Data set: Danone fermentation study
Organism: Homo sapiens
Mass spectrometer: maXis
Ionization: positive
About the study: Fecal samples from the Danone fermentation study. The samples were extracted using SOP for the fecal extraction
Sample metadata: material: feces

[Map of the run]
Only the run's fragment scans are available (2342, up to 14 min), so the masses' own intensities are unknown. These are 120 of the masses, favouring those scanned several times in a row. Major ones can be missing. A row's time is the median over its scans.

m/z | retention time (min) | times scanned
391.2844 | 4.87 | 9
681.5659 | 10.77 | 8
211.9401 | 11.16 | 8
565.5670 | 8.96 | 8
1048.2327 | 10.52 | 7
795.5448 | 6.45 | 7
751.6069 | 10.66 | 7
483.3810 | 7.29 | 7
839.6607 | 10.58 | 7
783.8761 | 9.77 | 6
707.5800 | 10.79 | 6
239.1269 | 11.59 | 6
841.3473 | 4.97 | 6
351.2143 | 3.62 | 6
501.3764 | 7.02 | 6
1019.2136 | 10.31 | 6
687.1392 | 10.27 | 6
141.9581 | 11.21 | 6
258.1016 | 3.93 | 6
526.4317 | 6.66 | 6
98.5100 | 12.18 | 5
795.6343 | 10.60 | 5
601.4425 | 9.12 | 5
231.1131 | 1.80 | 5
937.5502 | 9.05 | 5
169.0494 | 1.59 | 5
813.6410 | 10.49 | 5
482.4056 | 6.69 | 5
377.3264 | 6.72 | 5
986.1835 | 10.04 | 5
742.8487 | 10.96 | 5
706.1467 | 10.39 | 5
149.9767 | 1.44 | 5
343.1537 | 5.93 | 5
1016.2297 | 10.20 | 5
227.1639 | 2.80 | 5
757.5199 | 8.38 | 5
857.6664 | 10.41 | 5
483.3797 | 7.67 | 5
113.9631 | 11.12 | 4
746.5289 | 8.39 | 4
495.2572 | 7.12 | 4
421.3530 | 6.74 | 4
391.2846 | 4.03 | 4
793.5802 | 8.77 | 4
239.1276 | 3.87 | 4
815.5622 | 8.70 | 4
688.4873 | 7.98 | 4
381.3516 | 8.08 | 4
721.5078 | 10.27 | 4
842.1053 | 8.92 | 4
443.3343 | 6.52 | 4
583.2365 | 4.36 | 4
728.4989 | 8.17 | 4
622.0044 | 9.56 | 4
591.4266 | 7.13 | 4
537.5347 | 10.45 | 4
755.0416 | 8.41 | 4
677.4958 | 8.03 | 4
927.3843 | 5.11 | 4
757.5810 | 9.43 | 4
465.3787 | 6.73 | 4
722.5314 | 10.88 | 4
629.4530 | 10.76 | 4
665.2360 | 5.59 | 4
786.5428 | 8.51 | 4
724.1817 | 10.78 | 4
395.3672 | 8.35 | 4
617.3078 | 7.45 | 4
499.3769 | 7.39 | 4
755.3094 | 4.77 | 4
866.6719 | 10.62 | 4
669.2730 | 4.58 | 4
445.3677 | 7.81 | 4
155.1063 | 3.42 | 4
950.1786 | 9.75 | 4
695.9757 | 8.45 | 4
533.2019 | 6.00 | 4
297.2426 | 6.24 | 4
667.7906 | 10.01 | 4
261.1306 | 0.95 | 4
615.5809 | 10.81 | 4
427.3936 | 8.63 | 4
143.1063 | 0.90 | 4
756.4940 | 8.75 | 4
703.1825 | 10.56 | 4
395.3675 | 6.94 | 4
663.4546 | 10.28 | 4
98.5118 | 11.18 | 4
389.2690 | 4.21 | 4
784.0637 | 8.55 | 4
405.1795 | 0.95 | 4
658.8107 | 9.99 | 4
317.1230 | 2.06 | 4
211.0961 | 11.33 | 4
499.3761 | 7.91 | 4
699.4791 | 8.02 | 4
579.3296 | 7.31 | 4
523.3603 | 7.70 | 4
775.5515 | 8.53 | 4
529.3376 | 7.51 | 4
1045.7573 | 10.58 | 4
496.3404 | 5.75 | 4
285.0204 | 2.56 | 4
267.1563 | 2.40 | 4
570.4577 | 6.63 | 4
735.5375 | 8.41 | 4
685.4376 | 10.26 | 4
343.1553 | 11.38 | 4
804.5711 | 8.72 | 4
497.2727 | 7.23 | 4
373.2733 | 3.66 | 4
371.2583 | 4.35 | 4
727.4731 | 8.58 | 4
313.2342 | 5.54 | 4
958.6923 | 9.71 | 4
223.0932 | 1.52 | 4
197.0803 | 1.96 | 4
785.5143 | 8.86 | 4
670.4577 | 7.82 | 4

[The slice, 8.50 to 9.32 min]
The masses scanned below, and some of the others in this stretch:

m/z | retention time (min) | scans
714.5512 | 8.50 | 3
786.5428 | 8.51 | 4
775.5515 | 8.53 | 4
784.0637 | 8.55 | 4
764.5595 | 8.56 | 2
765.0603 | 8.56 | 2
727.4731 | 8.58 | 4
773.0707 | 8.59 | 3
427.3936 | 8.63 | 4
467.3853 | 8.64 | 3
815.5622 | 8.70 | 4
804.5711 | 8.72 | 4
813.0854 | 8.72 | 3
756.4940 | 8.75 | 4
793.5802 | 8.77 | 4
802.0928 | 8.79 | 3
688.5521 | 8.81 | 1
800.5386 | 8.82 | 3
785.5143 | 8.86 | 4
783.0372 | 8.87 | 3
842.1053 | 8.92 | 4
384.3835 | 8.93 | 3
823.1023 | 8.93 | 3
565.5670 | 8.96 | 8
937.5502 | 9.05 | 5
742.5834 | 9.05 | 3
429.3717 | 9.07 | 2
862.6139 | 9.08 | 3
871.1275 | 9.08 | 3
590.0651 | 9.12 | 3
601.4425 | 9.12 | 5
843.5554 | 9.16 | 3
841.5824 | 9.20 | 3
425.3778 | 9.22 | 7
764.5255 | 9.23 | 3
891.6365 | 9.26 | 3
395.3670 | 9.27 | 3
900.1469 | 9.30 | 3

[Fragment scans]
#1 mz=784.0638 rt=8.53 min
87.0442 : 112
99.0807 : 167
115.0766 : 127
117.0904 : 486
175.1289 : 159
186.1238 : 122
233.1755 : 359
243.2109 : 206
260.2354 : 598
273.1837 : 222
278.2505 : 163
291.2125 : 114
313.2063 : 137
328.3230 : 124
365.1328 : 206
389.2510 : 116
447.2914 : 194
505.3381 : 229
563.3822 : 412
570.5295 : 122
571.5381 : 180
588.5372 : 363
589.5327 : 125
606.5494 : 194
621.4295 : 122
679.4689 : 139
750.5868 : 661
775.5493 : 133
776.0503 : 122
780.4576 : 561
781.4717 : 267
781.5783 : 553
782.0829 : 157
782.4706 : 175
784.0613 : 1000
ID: Fragments with one fitting formula: 99.0807 C6H11O+, 87.0442 C4H7O2+. Formula: undetermined. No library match.

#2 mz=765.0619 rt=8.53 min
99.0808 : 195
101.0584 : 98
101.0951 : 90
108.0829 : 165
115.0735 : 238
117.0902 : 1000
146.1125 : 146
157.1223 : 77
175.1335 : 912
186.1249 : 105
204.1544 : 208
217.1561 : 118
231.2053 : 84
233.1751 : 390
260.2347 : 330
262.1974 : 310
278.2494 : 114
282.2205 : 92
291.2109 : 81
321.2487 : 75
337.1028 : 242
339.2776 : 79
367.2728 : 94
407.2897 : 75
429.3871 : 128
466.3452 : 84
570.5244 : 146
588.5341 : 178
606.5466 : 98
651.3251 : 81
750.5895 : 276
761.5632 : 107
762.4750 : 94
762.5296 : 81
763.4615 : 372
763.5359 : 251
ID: Fragments with one fitting formula: 157.1223 C9H17O2+, 99.0808 C6H11O+. Formula: undetermined. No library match.

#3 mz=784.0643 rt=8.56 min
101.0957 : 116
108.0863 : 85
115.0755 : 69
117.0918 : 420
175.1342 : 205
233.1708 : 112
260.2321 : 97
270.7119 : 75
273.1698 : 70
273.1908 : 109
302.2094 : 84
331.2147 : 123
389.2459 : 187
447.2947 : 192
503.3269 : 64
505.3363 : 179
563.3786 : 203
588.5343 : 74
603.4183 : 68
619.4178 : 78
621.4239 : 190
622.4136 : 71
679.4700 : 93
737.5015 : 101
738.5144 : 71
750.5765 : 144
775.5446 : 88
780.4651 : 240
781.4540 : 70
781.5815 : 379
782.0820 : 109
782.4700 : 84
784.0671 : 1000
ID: Fragments with one fitting formula: 115.0755 C6H11O2+, 101.0957 C6H13O+. Formula: undetermined. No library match.

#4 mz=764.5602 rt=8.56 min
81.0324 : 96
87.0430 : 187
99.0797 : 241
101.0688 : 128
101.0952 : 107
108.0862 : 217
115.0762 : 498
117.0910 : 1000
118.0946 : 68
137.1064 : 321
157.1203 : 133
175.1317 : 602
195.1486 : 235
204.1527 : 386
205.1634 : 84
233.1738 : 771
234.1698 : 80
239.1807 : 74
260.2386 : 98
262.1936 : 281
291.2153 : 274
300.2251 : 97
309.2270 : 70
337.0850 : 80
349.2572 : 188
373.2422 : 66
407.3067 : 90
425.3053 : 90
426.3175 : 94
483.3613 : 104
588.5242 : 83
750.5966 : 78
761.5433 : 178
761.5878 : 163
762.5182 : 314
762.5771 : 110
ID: Tentatively the lipid PC 36:4 (C44H80NO8P, [M+H-H2O]+). A better scan would help confirm this. (p = 0.68).
Peak formulas, by exact mass: 81.0324 = C5H5O+; 87.0430 = C4H7O2+; 99.0797 = C6H11O+; 101.0952 = C6H13O+; 115.0762 = C6H11O2+; 117.0910 = C6H13O2+; 175.1317 = C9H19O3+; 233.1738 = C12H25O4+; 234.1698 = C11H24NO4+; 425.3053 = C28H41O3+

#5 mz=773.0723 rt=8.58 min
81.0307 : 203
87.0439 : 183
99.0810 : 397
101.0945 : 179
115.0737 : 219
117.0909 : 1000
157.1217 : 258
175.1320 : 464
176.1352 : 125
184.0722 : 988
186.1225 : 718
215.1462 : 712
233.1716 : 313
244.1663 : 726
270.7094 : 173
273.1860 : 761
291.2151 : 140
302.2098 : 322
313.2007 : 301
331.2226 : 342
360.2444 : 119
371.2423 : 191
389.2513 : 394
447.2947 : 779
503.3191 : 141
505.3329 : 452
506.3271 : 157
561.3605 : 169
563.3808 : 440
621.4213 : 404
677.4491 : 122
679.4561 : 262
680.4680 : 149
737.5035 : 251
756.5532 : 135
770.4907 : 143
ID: Fragments with one fitting formula: 117.0909 C6H13O2+, 87.0439 C4H7O2+. Formula: undetermined. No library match.

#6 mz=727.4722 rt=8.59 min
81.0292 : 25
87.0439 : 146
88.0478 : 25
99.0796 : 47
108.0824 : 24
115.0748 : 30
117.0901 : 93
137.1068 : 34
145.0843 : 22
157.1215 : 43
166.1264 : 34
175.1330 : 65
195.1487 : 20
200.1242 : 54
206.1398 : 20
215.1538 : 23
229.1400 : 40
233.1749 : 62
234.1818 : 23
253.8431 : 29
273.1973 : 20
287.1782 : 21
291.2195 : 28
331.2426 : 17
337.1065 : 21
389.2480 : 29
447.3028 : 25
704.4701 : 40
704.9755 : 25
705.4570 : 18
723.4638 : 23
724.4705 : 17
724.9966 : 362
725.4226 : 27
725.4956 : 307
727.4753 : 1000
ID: Fragments with one fitting formula: 137.1068 C8H13N2+, 87.0439 C4H7O2+. Formula: undetermined. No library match.

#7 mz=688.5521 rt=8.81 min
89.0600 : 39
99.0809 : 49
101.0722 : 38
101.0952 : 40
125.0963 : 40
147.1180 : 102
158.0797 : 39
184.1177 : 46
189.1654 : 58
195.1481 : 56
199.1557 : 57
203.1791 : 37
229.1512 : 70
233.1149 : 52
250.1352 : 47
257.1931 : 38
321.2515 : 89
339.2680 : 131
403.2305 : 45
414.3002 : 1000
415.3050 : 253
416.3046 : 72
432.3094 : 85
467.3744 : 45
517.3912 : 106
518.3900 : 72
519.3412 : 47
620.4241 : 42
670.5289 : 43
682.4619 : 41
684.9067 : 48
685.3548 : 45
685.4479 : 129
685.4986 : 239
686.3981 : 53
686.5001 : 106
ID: Composition C42H74NO6+; not identified further. (p = 0.91).
Peak formulas, by exact mass: 99.0809 = C6H11O+; 101.0952 = C6H13O+; 125.0963 = C8H13O+; 339.2680 = C24H35O+; 414.3002 = C26H40NO3+; 432.3094 = C26H42NO4+

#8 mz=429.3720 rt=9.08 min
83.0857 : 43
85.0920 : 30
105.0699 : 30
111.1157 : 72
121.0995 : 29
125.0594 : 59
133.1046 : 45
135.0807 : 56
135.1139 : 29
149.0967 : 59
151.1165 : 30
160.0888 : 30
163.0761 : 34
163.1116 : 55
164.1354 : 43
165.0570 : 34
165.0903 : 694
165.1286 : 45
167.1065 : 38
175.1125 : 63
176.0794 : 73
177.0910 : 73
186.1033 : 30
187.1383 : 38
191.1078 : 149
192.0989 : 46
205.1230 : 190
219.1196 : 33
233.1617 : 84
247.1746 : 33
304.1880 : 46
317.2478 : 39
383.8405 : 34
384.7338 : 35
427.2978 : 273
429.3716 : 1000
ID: Composition C29H49O2+; not identified further. (p = 0.98).
Peak formulas, by exact mass: 83.0857 = C6H11+; 105.0699 = C8H9+; 111.1157 = C8H15+; 125.0594 = C7H9O2+; 135.0807 = C9H11O+; 149.0967 = C10H13O+; 163.0761 = C10H11O2+; 163.1116 = C11H15O+; 165.0903 = C10H13O2+; 167.1065 = C10H15O2+; 177.0910 = C11H13O2+; 317.2478 = C21H33O2+ (C8H16 lost); 429.3716 = C29H49O2+ (precursor)

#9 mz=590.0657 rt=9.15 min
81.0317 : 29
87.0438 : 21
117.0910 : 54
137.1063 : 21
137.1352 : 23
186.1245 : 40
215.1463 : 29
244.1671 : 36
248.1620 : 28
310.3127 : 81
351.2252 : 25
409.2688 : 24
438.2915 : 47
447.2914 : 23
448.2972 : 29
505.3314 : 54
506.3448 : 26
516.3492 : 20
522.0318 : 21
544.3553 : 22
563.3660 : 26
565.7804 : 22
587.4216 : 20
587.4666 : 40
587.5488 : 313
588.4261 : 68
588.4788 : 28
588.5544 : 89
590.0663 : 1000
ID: Likely inorganic or metal-containing ion. A better scan would help confirm this. (p = 0.78)

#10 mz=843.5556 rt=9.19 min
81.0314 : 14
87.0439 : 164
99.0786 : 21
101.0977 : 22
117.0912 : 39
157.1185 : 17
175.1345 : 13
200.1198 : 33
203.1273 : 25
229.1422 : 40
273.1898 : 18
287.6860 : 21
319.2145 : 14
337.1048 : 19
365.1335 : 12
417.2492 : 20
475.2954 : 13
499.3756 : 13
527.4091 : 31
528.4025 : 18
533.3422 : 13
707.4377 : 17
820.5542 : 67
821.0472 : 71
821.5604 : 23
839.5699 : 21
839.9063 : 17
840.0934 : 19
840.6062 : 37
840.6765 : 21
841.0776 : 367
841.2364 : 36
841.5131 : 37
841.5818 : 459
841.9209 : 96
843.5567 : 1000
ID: Fragments with one fitting formula: 117.0912 C6H13O2+, 87.0439 C4H7O2+. Formula: undetermined. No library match.

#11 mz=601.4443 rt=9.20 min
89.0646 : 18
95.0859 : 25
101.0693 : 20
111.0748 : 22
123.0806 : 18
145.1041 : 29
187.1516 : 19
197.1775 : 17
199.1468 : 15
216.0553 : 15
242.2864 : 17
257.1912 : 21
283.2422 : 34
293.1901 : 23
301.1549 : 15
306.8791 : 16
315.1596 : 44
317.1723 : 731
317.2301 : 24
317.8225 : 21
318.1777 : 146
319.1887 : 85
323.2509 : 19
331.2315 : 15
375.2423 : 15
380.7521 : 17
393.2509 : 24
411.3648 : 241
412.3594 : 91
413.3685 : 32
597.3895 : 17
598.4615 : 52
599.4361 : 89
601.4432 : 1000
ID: Tentative composition C37H61O6+. A better scan would help confirm this.

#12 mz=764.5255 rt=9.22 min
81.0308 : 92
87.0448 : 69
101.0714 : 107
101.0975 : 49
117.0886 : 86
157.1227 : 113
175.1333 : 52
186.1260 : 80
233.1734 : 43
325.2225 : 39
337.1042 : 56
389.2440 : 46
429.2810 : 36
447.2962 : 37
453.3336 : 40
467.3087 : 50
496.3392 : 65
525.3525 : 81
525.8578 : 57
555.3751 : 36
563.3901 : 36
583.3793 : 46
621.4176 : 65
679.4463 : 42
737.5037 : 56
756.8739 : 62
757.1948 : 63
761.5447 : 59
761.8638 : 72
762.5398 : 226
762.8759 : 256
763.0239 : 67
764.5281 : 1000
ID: Fragments with one fitting formula: 157.1227 C9H17O2+, 101.0714 C4H9N2O+. Formula: undetermined. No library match.

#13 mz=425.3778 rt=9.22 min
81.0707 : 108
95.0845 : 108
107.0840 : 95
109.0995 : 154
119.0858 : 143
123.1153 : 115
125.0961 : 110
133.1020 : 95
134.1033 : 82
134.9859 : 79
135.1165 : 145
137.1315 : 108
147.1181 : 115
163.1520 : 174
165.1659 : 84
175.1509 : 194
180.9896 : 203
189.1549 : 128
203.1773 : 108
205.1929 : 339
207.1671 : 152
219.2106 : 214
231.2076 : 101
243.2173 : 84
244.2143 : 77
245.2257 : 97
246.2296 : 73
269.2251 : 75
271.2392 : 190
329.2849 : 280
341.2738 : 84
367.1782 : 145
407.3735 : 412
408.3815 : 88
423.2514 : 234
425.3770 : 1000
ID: Composition C30H49O+; not identified further.

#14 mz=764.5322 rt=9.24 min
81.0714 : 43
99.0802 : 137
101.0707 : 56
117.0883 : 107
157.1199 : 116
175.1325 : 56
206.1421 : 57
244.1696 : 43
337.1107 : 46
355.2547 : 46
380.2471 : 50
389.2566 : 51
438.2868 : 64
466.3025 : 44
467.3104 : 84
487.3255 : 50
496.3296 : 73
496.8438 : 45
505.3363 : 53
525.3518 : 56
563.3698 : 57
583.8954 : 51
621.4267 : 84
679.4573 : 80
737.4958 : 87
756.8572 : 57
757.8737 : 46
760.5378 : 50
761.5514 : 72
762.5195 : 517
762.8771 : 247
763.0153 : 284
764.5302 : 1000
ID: Fragments with one fitting formula: 101.0707 C4H9N2O+, 99.0802 C6H11O+. Formula: undetermined. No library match.

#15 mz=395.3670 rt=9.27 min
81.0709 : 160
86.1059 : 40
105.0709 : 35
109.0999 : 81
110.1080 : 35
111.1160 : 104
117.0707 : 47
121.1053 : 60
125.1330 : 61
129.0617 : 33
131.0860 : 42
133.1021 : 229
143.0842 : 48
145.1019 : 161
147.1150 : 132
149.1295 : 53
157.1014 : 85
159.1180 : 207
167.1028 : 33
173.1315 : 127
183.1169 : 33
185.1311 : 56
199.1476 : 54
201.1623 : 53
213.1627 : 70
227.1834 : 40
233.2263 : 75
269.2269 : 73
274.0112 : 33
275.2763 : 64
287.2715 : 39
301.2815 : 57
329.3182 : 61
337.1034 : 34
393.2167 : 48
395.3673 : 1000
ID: Tentative composition C29H47+. A better scan would help confirm this.

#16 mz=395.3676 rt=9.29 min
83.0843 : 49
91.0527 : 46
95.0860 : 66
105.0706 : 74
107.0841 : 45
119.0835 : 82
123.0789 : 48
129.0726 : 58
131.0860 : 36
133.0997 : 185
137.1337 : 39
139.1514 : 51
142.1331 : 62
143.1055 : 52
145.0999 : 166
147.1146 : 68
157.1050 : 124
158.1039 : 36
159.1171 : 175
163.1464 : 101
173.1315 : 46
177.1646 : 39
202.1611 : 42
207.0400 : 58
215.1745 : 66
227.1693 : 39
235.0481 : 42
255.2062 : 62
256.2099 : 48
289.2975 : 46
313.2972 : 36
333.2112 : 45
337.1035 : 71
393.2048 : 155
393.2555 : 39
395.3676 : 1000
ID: Tentative composition C29H47+. A better scan would help confirm this.

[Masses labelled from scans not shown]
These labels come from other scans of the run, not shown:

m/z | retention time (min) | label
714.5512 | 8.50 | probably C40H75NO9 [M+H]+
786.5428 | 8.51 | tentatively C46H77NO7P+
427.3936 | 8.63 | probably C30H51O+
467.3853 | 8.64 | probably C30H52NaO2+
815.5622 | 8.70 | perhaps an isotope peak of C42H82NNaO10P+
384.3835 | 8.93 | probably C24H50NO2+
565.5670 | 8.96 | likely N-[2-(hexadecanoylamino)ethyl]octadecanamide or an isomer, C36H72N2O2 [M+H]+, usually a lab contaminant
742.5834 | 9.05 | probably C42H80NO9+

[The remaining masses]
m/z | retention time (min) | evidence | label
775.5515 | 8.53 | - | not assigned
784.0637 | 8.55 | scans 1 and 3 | not assigned
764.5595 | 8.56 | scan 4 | tentatively PC 36:4, C44H80NO8P [M+H-H2O]+
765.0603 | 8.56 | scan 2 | not assigned
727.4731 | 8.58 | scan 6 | not assigned
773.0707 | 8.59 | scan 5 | not assigned
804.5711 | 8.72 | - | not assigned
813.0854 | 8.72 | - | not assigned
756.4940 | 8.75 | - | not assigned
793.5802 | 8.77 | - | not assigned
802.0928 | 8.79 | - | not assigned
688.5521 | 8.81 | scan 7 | C42H74NO6+
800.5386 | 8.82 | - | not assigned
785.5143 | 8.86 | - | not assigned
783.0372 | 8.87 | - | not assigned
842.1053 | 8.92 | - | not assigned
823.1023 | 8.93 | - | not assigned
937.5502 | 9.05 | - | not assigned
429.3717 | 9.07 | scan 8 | C29H49O2+
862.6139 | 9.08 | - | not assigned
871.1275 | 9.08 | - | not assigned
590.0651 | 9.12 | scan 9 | probably an inorganic or metal-containing ion
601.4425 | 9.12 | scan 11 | tentatively C37H61O6+
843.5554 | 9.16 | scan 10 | not assigned
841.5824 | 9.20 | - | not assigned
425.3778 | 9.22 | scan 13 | probably C30H49O+
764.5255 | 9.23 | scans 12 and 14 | not assigned
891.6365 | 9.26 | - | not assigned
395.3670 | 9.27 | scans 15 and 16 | tentatively C29H47+
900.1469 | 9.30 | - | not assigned